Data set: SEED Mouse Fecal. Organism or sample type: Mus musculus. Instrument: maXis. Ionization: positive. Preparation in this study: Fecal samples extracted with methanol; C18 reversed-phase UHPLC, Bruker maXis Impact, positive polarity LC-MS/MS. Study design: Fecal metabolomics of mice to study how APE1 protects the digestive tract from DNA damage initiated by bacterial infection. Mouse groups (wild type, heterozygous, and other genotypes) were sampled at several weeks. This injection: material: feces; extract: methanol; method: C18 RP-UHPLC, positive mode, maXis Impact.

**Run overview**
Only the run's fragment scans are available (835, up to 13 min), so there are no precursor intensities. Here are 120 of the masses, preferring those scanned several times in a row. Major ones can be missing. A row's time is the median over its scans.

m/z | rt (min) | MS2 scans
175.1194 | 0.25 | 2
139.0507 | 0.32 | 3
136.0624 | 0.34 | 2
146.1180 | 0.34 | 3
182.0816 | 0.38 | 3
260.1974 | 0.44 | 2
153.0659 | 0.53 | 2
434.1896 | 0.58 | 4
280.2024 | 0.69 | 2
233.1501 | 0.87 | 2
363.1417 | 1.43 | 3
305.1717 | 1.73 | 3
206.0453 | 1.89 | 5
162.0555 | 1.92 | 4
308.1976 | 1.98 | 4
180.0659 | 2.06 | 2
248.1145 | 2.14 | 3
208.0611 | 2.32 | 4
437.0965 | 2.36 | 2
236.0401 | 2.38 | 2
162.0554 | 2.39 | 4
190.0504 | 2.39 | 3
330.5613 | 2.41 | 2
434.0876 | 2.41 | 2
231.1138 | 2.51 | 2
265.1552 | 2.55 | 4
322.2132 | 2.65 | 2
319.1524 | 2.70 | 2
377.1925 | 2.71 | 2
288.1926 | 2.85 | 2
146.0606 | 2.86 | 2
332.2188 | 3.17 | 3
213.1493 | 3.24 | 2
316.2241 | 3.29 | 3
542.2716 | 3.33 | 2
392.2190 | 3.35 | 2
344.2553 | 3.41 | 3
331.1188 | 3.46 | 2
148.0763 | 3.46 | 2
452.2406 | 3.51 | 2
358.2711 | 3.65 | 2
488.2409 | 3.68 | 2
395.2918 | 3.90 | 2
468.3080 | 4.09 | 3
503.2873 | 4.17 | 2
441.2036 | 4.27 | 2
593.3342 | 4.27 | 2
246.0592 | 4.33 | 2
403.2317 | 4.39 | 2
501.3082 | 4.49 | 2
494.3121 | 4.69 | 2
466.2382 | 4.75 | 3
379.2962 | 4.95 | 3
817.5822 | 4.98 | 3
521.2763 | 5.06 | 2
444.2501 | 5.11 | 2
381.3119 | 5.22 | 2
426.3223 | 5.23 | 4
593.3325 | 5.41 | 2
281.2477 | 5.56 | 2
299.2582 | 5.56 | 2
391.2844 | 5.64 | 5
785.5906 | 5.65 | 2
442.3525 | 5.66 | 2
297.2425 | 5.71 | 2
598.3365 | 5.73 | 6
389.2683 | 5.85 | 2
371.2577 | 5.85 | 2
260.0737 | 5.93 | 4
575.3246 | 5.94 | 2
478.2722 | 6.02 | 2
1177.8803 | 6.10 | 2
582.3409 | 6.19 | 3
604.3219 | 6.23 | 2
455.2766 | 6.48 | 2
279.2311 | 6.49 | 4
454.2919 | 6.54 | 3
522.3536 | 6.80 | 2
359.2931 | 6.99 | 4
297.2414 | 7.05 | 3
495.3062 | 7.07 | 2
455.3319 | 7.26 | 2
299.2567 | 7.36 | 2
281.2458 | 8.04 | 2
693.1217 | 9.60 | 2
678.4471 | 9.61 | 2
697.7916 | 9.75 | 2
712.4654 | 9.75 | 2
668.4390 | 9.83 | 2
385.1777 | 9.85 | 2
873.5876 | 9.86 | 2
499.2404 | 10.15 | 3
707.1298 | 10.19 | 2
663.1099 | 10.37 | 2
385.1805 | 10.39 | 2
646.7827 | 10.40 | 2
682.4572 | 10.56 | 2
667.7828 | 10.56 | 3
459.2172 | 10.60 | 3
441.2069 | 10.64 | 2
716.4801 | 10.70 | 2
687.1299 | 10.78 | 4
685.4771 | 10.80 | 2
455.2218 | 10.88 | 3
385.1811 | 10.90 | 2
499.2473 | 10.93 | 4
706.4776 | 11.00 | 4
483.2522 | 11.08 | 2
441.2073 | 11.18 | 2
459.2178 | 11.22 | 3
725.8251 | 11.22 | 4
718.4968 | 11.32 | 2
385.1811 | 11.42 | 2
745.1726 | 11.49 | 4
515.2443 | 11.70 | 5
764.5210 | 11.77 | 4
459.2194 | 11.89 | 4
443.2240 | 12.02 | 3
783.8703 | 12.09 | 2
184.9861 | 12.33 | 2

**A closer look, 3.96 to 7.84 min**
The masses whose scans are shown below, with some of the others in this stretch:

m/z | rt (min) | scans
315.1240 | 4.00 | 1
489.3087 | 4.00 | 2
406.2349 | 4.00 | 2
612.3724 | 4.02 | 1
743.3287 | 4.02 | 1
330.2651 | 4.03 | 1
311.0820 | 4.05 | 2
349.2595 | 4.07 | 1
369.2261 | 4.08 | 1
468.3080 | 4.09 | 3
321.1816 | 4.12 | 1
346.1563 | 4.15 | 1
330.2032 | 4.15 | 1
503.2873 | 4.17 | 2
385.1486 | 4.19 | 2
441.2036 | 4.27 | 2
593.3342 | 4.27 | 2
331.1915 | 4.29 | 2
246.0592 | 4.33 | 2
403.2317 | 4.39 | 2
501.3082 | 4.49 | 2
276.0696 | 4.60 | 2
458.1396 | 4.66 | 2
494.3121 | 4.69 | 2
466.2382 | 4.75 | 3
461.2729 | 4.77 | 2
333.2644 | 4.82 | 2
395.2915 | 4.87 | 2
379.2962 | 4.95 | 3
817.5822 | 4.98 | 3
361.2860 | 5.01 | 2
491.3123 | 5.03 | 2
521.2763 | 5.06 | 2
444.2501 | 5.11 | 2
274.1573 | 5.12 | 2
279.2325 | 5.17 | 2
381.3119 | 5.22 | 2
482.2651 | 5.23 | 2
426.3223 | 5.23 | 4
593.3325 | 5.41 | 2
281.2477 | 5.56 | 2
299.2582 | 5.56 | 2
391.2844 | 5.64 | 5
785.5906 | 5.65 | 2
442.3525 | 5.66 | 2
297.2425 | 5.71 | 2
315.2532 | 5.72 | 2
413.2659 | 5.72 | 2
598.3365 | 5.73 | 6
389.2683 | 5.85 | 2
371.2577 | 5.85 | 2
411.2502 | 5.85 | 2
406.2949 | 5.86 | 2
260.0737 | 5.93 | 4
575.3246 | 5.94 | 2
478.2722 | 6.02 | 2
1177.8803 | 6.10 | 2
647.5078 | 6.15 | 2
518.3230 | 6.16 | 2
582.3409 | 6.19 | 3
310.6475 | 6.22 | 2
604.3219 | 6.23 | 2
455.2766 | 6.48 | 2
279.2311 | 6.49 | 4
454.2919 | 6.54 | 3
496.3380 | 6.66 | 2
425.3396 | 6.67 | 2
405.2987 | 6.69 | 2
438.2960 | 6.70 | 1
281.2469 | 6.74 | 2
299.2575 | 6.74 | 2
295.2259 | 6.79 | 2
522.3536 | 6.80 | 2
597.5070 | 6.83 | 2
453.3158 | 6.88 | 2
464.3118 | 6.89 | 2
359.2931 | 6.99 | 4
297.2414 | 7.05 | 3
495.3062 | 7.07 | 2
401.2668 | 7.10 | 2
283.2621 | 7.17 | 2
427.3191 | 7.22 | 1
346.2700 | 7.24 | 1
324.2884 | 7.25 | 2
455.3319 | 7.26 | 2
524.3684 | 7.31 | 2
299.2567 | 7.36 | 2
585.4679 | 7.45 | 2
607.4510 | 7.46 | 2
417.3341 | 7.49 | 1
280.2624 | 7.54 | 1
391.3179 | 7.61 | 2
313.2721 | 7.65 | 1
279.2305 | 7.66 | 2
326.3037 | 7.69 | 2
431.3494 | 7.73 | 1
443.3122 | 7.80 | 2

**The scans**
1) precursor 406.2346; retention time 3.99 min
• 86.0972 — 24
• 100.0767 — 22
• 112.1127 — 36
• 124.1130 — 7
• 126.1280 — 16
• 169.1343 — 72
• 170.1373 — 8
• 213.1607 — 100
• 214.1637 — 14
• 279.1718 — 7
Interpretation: C21H32N3O5+; most likely C21H31N3O5 as [M+H]+. No structure assigned. This scan alone may not settle the call.
Annotated peaks: 86.0972 = C5H12N+; 100.0767 = C5H10NO+; 112.1127 = C7H14N+; 124.1130 = C8H14N+; 126.1280 = C8H16N+; 169.1343 = C9H17N2O+; 213.1607 = C11H21N2O2+

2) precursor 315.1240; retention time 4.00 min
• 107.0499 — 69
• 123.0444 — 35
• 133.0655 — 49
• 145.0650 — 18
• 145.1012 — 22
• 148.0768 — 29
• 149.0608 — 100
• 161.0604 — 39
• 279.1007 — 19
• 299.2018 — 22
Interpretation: Tentatively 5-Hydroxyenterolactone, O=C1OCC(Cc2cccc(O)c2)C1Cc1cc(O)cc(O)c1 or a related isomer (C18H18O5, [M+H]+).
Candidates for C18H18O5 [M+H]+, with the chance of each: 5-Hydroxyenterolactone, O=C1OCC(Cc2cccc(O)c2)C1Cc1cc(O)cc(O)c1 0.14; 4-Hydroxyenterolactone, O=C1OCC(Cc2cccc(O)c2)C1Cc1ccc(O)c(O)c1 0.05; 7-Hydroxyenterolactone, O=C1OCC(Cc2cccc(O)c2)C1C(O)c1cccc(O)c1 0.05; 2-Hydroxyenterolactone, O=C1OCC(Cc2cccc(O)c2)C1Cc1cccc(O)c1O 0.05; 6'-Hydroxyenterolactone, O=C1OCC(Cc2cc(O)ccc2O)C1Cc1cccc(O)c1 0.04; something else 0.67
Annotated peaks: 107.0499 = C7H7O+; 123.0444 = C7H7O2+; 133.0655 = C9H9O+; 145.0650 = C10H9O+; 145.1012 = C11H13+; 149.0608 = C9H9O2+; 161.0604 = C10H9O2+; 279.1007 = C18H15O3+ (loss of 2 H2O)

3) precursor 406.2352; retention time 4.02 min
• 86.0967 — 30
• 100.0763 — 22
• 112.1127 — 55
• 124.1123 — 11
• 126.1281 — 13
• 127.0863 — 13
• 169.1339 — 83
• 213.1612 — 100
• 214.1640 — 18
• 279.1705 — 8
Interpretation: C21H32N3O5+; most likely C21H31N3O5 as [M+H]+. No structure assigned. This scan alone may not settle the call.
Annotated peaks: 86.0967 = C5H12N+; 100.0763 = C5H10NO+; 112.1127 = C7H14N+; 124.1123 = C8H14N+; 126.1281 = C8H16N+; 127.0863 = C6H11N2O+; 169.1339 = C9H17N2O+; 213.1612 = C11H21N2O2+; 279.1705 = C15H23N2O3+

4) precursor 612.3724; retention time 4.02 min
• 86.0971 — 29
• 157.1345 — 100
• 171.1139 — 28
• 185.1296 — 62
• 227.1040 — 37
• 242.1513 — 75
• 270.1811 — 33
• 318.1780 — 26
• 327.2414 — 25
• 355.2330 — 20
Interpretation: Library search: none. No confident formula. By mass alone: 86.0971 C5H12N+. Possible markers: 86.0971 (leucine or isoleucine immonium).

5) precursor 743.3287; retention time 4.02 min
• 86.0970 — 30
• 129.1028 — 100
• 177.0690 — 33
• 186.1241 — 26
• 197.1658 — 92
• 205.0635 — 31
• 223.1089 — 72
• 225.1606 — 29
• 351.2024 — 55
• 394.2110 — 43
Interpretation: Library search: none. No confident formula. By mass alone: 86.0970 C5H12N+. Possible markers: 86.0970 (leucine or isoleucine immonium).

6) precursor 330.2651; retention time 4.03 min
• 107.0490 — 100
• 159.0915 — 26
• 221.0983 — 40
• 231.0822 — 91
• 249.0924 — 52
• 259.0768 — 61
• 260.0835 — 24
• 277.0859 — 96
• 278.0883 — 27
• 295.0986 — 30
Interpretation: C18H36NO4+; most likely C18H35NO4 as [M+H]+. No structure assigned. Much of the strong signal is not assigned to this ion.

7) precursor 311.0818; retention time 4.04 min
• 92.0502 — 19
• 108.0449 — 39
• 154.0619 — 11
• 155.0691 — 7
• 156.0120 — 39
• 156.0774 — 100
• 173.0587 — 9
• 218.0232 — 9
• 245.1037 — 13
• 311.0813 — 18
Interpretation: Likely Sulfadimethoxine, COc1cc(NS(=O)(=O)c2ccc(N)cc2)nc(OC)n1 (C12H14N4O4S, [M+H]+). Class: Benzene and substituted derivatives.
Candidates for C12H14N4O4S [M+H]+, with the chance of each: Sulfadimethoxine, COc1cc(NS(=O)(=O)c2ccc(N)cc2)nc(OC)n1 0.79; sulphamoprine, COc1cc(OC)nc(NS(=O)(=O)c2ccc(N)cc2)n1 0.09; Sulfadoxine, COc1ncnc(NS(=O)(=O)c2ccc(N)cc2)c1OC 0.05; something else 0.07
Annotated peaks: 92.0502 = C6H6N+ (*c1ccc(N)cc1); 108.0449 = C6H6NO+; 154.0619 = C6H8N3O2+ (*Nc1cc(OC)nc(OC)n1); 156.0120 = C6H6NO2S+ (*S(=O)(=O)c1ccc(N)cc1); 156.0774 = C6H10N3O2+ (*Nc1cc(OC)nc(OC)n1); 218.0232 = C6H8N3O4S+ (*S(=O)(=O)Nc1cc(OC)nc(OC)n1); 245.1037 = C12H13N4O2+ (loss of H2O2S); 311.0813 = precursor

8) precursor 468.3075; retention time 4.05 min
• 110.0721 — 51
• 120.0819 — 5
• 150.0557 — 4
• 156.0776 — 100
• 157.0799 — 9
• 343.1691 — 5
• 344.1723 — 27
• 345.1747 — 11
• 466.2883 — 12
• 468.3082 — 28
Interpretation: Tentative composition C24H42N3O6+.
Annotated peaks: 110.0721 = C5H8N3+; 120.0819 = C8H10N+; 150.0557 = C8H8NO2+; 156.0776 = C6H10N3O2+; 468.3082 = precursor

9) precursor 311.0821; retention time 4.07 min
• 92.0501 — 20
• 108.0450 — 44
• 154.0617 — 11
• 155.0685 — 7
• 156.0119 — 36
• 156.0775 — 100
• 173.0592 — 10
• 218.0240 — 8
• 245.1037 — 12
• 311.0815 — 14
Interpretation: Likely Sulfadimethoxine, COc1cc(NS(=O)(=O)c2ccc(N)cc2)nc(OC)n1 (C12H14N4O4S, [M+H]+).
Candidates for C12H14N4O4S [M+H]+, with the chance of each: Sulfadimethoxine, COc1cc(NS(=O)(=O)c2ccc(N)cc2)nc(OC)n1 0.79; sulphamoprine, COc1cc(OC)nc(NS(=O)(=O)c2ccc(N)cc2)n1 0.09; Sulfadoxine, COc1ncnc(NS(=O)(=O)c2ccc(N)cc2)c1OC 0.05; something else 0.07
Annotated peaks: 92.0501 = C6H6N+ (*c1ccc(N)cc1); 108.0450 = C6H6NO+; 154.0617 = C6H8N3O2+ (*Nc1cc(OC)nc(OC)n1); 156.0119 = C6H6NO2S+ (*S(=O)(=O)c1ccc(N)cc1); 156.0775 = C6H10N3O2+ (*Nc1cc(OC)nc(OC)n1); 218.0240 = C6H8N3O4S+ (*S(=O)(=O)Nc1cc(OC)nc(OC)n1); 245.1037 = C12H13N4O2+ (loss of H2O2S); 311.0815 = precursor

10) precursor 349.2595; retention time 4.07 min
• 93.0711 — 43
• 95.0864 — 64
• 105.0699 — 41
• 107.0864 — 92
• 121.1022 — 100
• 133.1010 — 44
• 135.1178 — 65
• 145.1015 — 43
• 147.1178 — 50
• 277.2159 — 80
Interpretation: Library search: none. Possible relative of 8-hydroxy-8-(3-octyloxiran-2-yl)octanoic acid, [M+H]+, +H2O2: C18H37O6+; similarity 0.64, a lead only. Candidate ion formulas, none certain: C18H37O6+ 0.73. The first would be C18H36O6 as [M+H]+. Under C18H37O6+: assigned ions: 277.2159 C18H29O2+, 147.1178 C11H15+, 145.1015 C11H13+, 135.1178 C10H15+, 133.1010 C10H13+, 121.1022 C9H13+, 107.0864 C8H11+, 105.0699 C8H9+, 95.0864 C7H11+, 93.0711 C7H9+.

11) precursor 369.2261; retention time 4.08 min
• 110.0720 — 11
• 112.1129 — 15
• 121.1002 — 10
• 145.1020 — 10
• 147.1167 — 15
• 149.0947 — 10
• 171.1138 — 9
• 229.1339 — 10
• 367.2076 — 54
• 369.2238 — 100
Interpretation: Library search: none. No confident formula. By mass alone: 112.1129 C7H14N+.

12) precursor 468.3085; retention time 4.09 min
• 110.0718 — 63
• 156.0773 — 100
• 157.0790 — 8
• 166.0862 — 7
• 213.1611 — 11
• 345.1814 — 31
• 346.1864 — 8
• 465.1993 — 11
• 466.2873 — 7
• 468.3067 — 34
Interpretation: C24H42N3O6+; most likely C24H41N3O6 as [M+H]+. No structure assigned. This scan alone may not settle the call.
Annotated peaks: 110.0718 = C5H8N3+; 156.0773 = C6H10N3O2+; 166.0862 = C9H12NO2+; 213.1611 = C11H21N2O2+; 468.3067 = precursor

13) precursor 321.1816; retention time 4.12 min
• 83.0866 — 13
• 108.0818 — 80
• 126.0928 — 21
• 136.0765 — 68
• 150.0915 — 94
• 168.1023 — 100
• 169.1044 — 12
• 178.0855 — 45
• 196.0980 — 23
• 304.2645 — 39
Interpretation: C17H25N2O4+; most likely C17H24N2O4 as [M+H]+. No structure assigned.
Annotated peaks: 83.0866 = C6H11+; 108.0818 = C7H10N+; 126.0928 = C7H12NO+; 136.0765 = C8H10NO+; 150.0915 = C9H12NO+; 168.1023 = C9H14NO2+; 178.0855 = C10H12NO2+; 196.0980 = C10H14NO3+

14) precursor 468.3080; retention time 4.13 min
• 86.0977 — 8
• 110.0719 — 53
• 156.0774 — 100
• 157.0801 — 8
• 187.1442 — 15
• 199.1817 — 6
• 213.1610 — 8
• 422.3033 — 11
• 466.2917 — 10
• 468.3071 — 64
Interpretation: Tentative composition C24H42N3O6+. This scan alone may not settle the call.
Annotated peaks: 86.0977 = C5H12N+; 110.0719 = C5H8N3+; 156.0774 = C6H10N3O2+; 187.1442 = C9H19N2O2+; 199.1817 = C11H23N2O+; 213.1610 = C11H21N2O2+; 422.3033 = C23H40N3O4+ (loss of CH2O2); 468.3071 = precursor

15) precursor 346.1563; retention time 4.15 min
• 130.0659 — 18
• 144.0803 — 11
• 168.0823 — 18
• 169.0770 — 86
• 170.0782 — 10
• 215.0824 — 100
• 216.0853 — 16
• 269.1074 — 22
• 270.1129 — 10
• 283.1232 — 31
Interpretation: Tentatively O=C(O)C1Cc2c([nH]c3ccccc23)C(Cc2c[nH]c3ccccc23)N1 (C21H19N3O2, [M+H]+). Class: Harmala alkaloids.
Candidates for C21H19N3O2 [M+H]+, with the chance of each: O=C(O)C1Cc2c([nH]c3ccccc23)C(Cc2c[nH]c3ccccc23)N1 0.55; O=C(O)C1Cc2c([nH]c3ccccc23)C(Cc2cc3ccccc3[nH]2)N1 0.08; something else 0.37
Annotated peaks: 130.0659 = C9H8N+; 144.0803 = C10H10N+; 168.0823 = C12H10N+; 169.0770 = C11H9N2+; 215.0824 = C12H11N2O2+; 269.1074 = C19H13N2+ (loss of C2H7NO2); 283.1232 = C20H15N2+ (loss of CH5NO2)

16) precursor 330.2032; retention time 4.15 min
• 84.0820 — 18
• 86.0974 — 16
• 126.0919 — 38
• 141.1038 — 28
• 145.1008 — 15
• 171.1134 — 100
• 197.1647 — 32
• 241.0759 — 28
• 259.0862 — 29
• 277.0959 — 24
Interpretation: Tentative composition C15H28N3O5+. This scan alone may not settle the call.
Annotated peaks: 84.0820 = C5H10N+; 86.0974 = C5H12N+; 126.0919 = C7H12NO+; 141.1038 = C7H13N2O+; 145.1008 = C11H13+; 171.1134 = C8H15N2O2+; 197.1647 = C11H21N2O+

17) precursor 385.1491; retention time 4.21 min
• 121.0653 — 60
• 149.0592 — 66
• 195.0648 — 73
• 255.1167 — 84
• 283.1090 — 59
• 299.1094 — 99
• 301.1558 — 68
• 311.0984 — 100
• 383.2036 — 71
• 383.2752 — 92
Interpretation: Tentative composition C16H26NaO9+. This scan alone may not settle the call.
Annotated peaks: 121.0653 = C8H9O+; 299.1094 = C12H20NaO7+ (loss of C4H6O2)

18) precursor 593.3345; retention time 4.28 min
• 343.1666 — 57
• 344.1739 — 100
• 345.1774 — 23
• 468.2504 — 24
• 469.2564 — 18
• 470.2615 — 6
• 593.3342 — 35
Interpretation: C33H45N4O6+; most likely C33H44N4O6 as [M+H]+. No structure assigned. Class: Tetrapyrroles and derivatives.
Candidates for C33H44N4O6 [M+H]+, with the chance of each: CCC1=C(C)C(Cc2[nH]c(C=C3N=C(CC4NC(=O)C(C)C4CC)C(C)=C3CCC(=O)O)c(CCC(=O)O)c2C)NC1=O (in silico) 0.16; something else 0.84
Annotated peaks: 469.2564 = C28H37O6+; 593.3342 = precursor

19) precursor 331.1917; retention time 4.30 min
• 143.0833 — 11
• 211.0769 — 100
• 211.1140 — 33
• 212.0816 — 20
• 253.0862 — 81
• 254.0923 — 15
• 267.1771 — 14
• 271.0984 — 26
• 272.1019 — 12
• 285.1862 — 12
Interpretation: Composition C20H27O4+; not identified further. This scan alone may not settle the call. Much of the strong signal is not assigned to this ion.

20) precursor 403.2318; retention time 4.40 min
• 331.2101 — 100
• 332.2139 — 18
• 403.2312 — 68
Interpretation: C18H36NaO8+; most likely C18H36O8 as [M+Na]+. No structure assigned. This scan alone may not settle the call.
Candidates for C18H36O8 [M+Na]+, with the chance of each: CC(O)COC(C)COC(C)COC(C)COC(C)COCCC(=O)O 0.23; CCC(C)COCCOCCOCCOCCOCCOCCC(=O)O 0.09; something else 0.68

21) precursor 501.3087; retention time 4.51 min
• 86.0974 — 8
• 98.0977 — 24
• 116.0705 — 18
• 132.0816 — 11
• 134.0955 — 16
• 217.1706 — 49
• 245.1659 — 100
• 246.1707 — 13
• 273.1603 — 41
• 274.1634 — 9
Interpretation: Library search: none. No confident formula. By mass alone: 116.0705 C5H10NO2+, 98.0977 C6H12N+, 86.0974 C5H12N+.

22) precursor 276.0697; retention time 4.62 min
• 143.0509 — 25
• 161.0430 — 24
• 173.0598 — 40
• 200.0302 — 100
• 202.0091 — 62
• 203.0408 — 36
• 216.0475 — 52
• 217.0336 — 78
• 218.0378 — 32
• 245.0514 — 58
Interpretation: Tentative composition C14H14NO3S+.
Annotated peaks: 161.0430 = C10H9S+; 173.0598 = C11H9O2+; 216.0475 = C12H10NOS+ (loss of C2H4O2); 217.0336 = C12H9O2S+ (loss of C2H5NO)

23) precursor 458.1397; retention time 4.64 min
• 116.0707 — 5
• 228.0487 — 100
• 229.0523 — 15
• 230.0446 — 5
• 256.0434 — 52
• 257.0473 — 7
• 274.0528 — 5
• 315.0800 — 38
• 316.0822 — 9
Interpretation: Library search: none. Candidate ion formulas, none certain: C22H24N3O6S+ 0.15; C18H24N3O11+ 0.10.

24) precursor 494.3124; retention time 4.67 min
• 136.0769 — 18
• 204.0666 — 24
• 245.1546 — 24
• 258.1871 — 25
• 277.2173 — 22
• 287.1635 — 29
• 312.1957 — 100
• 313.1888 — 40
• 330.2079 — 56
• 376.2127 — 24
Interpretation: C27H44NO7+; most likely C27H43NO7 as [M+H]+. No structure assigned. This scan alone may not settle the call.
Annotated peaks: 136.0769 = C8H10NO+; 204.0666 = C11H10NO3+; 245.1546 = C16H21O2+; 258.1871 = C17H24NO+; 277.2173 = C18H29O2+; 287.1635 = C18H23O3+; 330.2079 = C20H28NO3+; 376.2127 = C21H30NO5+

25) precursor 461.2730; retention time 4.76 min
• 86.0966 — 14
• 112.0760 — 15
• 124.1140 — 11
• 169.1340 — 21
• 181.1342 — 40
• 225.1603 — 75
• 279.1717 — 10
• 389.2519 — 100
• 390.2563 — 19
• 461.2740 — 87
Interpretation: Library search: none. No confident formula. By mass alone: 124.1140 C8H14N+, 86.0966 C5H12N+.

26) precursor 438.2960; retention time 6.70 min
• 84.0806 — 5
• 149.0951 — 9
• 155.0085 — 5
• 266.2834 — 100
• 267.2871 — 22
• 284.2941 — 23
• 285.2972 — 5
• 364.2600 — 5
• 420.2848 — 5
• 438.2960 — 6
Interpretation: C21H44NO6P, [M+H]+: LPE O-16:1 or an isomer (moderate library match).
Annotated peaks: 84.0806 = C5H10N+; 266.2834 = C18H36N+; 284.2941 = C18H38NO+; 364.2600 = C18H39NO4P+ (loss of C3H6O2); 420.2848 = C21H43NO5P+ (loss of H2O); 438.2960 = precursor

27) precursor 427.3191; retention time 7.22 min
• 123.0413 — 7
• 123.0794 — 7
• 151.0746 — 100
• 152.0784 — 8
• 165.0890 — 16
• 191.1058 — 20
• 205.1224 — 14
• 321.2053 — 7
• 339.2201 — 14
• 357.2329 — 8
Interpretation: Tentative composition C28H43O3+. Class: Prenol lipids.
Candidates for C28H42O3 [M+H]+, with the chance of each: 13'-Hydroxy-gamma-tocotrienol, CC(=CCCC(C)=CCCC(C)=CCCC1(C)CCc2cc(O)c(C)c(C)c2O1)CO 0.30; something else 0.70
Annotated peaks: 123.0794 = C8H11O+; 151.0746 = C9H11O2+; 191.1058 = C12H15O2+; 205.1224 = C13H17O2+

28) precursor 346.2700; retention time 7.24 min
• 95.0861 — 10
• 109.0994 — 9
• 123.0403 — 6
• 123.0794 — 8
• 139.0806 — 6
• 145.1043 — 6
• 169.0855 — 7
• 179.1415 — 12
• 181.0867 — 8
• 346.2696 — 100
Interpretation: Likely the lipid NAE 18:2 (C20H37NO2, [M+Na]+). Another ion of the same compound would help confirm this.
Annotated peaks: 95.0861 = C7H11+; 123.0403 = C5H8NaO2+; 346.2696 = precursor

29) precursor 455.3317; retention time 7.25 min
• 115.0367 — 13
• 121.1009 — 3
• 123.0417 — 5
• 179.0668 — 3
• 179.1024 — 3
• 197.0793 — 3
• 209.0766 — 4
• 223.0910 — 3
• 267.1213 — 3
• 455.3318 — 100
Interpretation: Tentative composition C24H48NaO6+. This scan alone may not settle the call.
Annotated peaks: 115.0367 = C3H8NaO3+; 121.1009 = C9H13+; 123.0417 = C5H8NaO2+; 455.3318 = precursor

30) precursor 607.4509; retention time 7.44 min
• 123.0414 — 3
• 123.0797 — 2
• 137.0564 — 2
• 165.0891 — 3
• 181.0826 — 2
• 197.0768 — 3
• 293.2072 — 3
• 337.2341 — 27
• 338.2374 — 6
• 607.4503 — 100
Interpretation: Tentative composition C34H64NaO7+. This scan alone may not settle the call.
Annotated peaks: 123.0414 = C5H8NaO2+; 137.0564 = C6H10NaO2+; 165.0891 = C8H14NaO2+; 181.0826 = C8H14NaO3+; 197.0768 = C8H14NaO4+; 293.2072 = C16H30NaO3+; 607.4503 = precursor

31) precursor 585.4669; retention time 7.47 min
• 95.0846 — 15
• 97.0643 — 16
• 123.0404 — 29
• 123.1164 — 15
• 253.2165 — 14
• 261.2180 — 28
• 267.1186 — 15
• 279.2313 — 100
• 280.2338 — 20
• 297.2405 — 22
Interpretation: Tentative composition C34H65O7+.
Annotated peaks: 95.0846 = C7H11+; 97.0643 = C6H9O+; 123.1164 = C9H15+; 253.2165 = C16H29O2+; 279.2313 = C18H31O2+; 297.2405 = C18H33O3+

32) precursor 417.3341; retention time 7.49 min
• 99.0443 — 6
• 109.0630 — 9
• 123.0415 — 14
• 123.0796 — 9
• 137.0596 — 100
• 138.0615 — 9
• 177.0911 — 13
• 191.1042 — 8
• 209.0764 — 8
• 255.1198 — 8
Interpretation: Composition C27H45O3+; not identified further. This scan alone may not settle the call.
Candidates for C27H44O3 [M+H]+, with the chance of each: Secalciferol, C=C1CCC(O)CC1=CC=C1CCCC2(C)C1CCC2C(C)CCC(O)C(C)(C)O 0.10; something else 0.90
Annotated peaks: 99.0443 = C5H7O2+; 123.0796 = C8H11O+; 137.0596 = C8H9O2+; 177.0911 = C11H13O2+

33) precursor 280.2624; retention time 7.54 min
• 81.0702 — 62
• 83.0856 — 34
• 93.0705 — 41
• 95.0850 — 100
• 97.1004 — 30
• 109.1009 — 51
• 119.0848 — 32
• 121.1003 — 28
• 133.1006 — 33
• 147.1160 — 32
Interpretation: Composition C18H34NO+; not identified further.
Annotated peaks: 81.0702 = C6H9+; 83.0856 = C6H11+; 93.0705 = C7H9+; 95.0850 = C7H11+; 97.1004 = C7H13+; 109.1009 = C8H13+; 119.0848 = C9H11+; 121.1003 = C9H13+; 133.1006 = C10H13+; 147.1160 = C11H15+

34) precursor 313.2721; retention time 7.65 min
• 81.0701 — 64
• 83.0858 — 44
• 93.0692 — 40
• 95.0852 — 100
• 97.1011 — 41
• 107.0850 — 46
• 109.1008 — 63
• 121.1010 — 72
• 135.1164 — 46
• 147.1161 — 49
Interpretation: C19H37O3+; most likely C19H36O3 as [M+H]+. No structure assigned.
Annotated peaks: 81.0701 = C6H9+; 83.0858 = C6H11+; 93.0692 = C7H9+; 95.0852 = C7H11+; 97.1011 = C7H13+; 107.0850 = C8H11+; 109.1008 = C8H13+; 121.1010 = C9H13+; 135.1164 = C10H15+; 147.1161 = C11H15+

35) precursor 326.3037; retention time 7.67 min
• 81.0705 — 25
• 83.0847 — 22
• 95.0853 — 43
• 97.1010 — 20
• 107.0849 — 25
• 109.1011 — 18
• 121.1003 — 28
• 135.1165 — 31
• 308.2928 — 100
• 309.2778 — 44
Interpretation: Tentatively the lipid NAE 18:1 (C20H39NO2, [M+H]+).
Annotated peaks: 81.0705 = C6H9+; 83.0847 = C6H11+; 95.0853 = C7H11+; 97.1010 = C7H13+; 107.0849 = C8H11+; 109.1011 = C8H13+; 121.1003 = C9H13+; 135.1165 = C10H15+; 308.2928 = C20H38NO+ (loss of H2O); 309.2778 = C20H37O2+ (loss of NH3)

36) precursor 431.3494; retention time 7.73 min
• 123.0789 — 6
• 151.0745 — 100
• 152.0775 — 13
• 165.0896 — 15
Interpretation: C28H47O3+; most likely C28H46O3 as [M+H]+. No structure assigned. Class: Prenol lipids.
Candidates for C28H46O3 [M+H]+, with the chance of each: Cc1c(O)cc2c(c1C)OC(C)(C(=O)CCC(C)CCCC(C)CCCC(C)C)CC2 (in silico) 0.08; Cc1c(O)cc2c(c1C)OC(C)(CCCC(C)CCCC(C)CCCC(C)C)CC2=O 0.04; something else 0.88
Annotated peaks: 123.0789 = C8H11O+; 151.0745 = C9H11O2+; 165.0896 = C10H13O2+

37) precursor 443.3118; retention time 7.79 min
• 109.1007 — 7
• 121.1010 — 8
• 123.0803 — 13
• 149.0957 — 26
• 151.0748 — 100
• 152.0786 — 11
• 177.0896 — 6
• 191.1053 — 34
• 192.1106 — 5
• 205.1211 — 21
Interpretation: Tentatively CC(=CCCC1(C)CCc2c(C)c(O)cc(C)c2O1)CCC=C(C)CCCC(C)C(=O)O or a related isomer (C28H42O4, [M+H]+).
Candidates for C28H42O4 [M+H]+, with the chance of each: CC(=CCCC1(C)CCc2c(C)c(O)cc(C)c2O1)CCC=C(C)CCCC(C)C(=O)O 0.08; COc1cc(C)c2c(c1)CCC(C)(CCC=C(C)CCC=C(C)CCCC(C)C(=O)O)O2 0.08; CC(=CCCC1(C)CCc2cc(O)c(C)c(C)c2O1)CCC=C(C)CCCC(C)C(=O)O (in silico) 0.07; COC(=O)C(C)CCCC(C)=CCCC(C)=CCCC1(C)CCc2cc(O)cc(C)c2O1 0.04; something else 0.73
Annotated peaks: 109.1007 = C8H13+; 121.1010 = C9H13+; 123.0803 = C8H11O+; 149.0957 = C10H13O+; 151.0748 = C9H11O2+; 177.0896 = C11H13O2+; 191.1053 = C12H15O2+; 205.1211 = C13H17O2+

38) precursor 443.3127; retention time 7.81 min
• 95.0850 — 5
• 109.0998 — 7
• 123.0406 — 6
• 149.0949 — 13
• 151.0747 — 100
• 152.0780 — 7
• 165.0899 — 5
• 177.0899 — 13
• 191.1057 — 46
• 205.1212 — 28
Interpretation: Tentatively CC(=CCCC1(C)CCc2c(C)c(O)cc(C)c2O1)CCC=C(C)CCCC(C)C(=O)O or a related isomer (C28H42O4, [M+H]+). Class: Prenol lipids.
Candidates for C28H42O4 [M+H]+, with the chance of each: CC(=CCCC1(C)CCc2c(C)c(O)cc(C)c2O1)CCC=C(C)CCCC(C)C(=O)O 0.08; COc1cc(C)c2c(c1)CCC(C)(CCC=C(C)CCC=C(C)CCCC(C)C(=O)O)O2 0.08; CC(=CCCC1(C)CCc2cc(O)c(C)c(C)c2O1)CCC=C(C)CCCC(C)C(=O)O (in silico) 0.07; COC(=O)C(C)CCCC(C)=CCCC(C)=CCCC1(C)CCc2cc(O)cc(C)c2O1 0.04; something else 0.73
Annotated peaks: 95.0850 = C7H11+; 109.0998 = C8H13+; 149.0949 = C10H13O+; 151.0747 = C9H11O2+; 165.0899 = C10H13O2+; 177.0899 = C11H13O2+; 191.1057 = C12H15O2+; 205.1212 = C13H17O2+

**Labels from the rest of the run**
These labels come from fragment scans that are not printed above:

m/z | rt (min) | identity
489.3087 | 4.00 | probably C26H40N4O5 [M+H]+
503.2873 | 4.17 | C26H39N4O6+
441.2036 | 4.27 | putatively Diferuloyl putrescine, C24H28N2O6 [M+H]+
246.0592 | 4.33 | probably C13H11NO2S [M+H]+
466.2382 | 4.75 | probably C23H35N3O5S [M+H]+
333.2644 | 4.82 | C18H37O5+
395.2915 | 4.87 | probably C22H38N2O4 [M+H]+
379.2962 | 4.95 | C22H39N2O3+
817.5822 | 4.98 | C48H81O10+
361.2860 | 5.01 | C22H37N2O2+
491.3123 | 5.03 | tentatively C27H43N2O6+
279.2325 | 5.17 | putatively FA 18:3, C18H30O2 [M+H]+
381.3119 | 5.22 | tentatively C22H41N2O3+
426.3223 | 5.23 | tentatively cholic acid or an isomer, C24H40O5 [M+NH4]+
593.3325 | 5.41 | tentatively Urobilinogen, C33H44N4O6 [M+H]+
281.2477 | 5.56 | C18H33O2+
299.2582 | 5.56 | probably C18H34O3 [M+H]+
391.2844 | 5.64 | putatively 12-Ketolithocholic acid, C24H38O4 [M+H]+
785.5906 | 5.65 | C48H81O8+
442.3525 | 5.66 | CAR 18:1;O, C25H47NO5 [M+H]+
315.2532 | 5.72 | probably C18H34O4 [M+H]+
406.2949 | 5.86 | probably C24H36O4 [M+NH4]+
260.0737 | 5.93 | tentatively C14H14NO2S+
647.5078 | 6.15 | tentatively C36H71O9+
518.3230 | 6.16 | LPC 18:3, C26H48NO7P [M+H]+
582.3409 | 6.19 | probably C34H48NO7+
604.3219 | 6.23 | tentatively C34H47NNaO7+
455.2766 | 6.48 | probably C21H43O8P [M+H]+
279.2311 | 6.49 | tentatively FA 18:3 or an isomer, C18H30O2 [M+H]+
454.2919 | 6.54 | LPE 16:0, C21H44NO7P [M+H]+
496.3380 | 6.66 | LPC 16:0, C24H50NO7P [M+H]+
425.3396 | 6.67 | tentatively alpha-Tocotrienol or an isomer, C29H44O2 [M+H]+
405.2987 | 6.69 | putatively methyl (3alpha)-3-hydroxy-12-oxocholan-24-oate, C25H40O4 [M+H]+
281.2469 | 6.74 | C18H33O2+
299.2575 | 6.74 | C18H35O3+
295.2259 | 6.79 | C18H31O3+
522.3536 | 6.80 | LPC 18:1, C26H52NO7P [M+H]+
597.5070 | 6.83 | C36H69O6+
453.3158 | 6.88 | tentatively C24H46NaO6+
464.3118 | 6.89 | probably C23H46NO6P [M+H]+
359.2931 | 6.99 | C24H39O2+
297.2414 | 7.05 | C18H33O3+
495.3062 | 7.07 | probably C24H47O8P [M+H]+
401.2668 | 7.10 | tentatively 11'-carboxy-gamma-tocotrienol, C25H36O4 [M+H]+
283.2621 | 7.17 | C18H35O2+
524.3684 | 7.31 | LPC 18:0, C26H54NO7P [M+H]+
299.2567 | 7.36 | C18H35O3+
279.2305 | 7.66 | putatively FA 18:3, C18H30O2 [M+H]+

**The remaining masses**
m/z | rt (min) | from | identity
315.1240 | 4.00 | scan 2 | tentatively 5-Hydroxyenterolactone or an isomer, C18H18O5 [M+H]+
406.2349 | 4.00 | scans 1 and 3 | probably C21H31N3O5 [M+H]+
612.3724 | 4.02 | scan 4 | unlabelled
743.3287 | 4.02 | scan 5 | unlabelled
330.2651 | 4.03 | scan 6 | probably C18H35NO4 [M+H]+ (the spectrum may be mixed)
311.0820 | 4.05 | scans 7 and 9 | likely Sulfadimethoxine, C12H14N4O4S [M+H]+, often an added standard
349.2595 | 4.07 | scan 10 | unlabelled
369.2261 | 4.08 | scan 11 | unlabelled
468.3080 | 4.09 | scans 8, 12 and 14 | probably C24H41N3O6 [M+H]+
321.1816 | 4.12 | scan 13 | probably C17H24N2O4 [M+H]+
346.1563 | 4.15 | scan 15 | tentatively O=C(O)C1Cc2c([nH]c3ccccc23)C(Cc2c[nH]c3ccccc23)N1, C21H19N3O2 [M+H]+
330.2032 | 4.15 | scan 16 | tentatively C15H28N3O5+
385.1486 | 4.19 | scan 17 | tentatively C16H26NaO9+
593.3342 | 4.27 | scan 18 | probably C33H44N4O6 [M+H]+
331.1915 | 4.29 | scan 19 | probably C20H27O4+ (the spectrum may be mixed)
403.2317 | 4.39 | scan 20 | probably C18H36O8 [M+Na]+
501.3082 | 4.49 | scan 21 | unlabelled
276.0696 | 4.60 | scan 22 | tentatively C14H14NO3S+
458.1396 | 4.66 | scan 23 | unlabelled
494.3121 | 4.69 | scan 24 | probably C27H43NO7 [M+H]+
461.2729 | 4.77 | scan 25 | unlabelled
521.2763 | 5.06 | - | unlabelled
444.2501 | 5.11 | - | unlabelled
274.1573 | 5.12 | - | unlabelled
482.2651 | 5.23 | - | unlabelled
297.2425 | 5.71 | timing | probably [M+H-H2O]+ of the molecule that gives 315.2532 (C18H34O4)
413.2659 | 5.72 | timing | probably [M+Na]+ of the molecule that gives 391.2844 (putatively 12-Ketolithocholic acid)
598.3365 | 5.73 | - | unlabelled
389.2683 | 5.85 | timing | probably [M+H]+ of the molecule that gives 406.2949 (C24H36O4)
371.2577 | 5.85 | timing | probably [M+H-H2O]+ of the molecule that gives 406.2949 (C24H36O4)
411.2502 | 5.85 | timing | probably [M+Na]+ of the molecule that gives 406.2949 (C24H36O4)
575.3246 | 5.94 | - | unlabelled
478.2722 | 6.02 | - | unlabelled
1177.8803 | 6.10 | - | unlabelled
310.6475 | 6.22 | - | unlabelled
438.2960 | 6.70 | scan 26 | tentatively LPE O-16:1 or an isomer, C21H44NO6P [M+H]+
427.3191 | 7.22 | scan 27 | tentatively C28H43O3+
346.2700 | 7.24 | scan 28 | likely NAE 18:2, C20H37NO2 [M+Na]+
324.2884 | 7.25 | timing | probably [M+H]+ of the molecule that gives 346.2700 (likely NAE 18:2)
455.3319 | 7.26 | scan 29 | tentatively C24H48NaO6+
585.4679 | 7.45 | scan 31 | tentatively C34H65O7+
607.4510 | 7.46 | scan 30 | tentatively C34H64NaO7+
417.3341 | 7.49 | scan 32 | probably C27H45O3+
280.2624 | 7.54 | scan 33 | C18H34NO+
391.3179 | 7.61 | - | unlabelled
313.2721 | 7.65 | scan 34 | probably C19H36O3 [M+H]+
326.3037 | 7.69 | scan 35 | tentatively NAE 18:1, C20H39NO2 [M+H]+
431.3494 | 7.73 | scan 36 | probably C28H46O3 [M+H]+
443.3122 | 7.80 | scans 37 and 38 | tentatively CC(=CCCC1(C)CCc2c(C)c(O)cc(C)c2O1)CCC=C(C)CCCC(C)C(=O)O or an isomer, C28H42O4 [M+H]+

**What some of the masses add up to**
- At 5.64 min, 2 masses probably come from one molecule, putatively 12-Ketolithocholic acid (C24H38O4): 391.2844 [M+H]+ and 413.2659 [M+Na]+.
- At 5.72 min, 2 masses probably come from one molecule, C18H34O4: 315.2532 [M+H]+ and 297.2425 [M+H-H2O]+.
- At 5.86 min, 4 masses probably come from one molecule, C24H36O4: 406.2949 [M+NH4]+, 389.2683 [M+H]+, 411.2502 [M+Na]+ and 371.2577 [M+H-H2O]+.
- At 7.24 min, 2 masses probably come from one molecule, likely NAE 18:2 (C20H37NO2): 346.2700 [M+Na]+ and 324.2884 [M+H]+.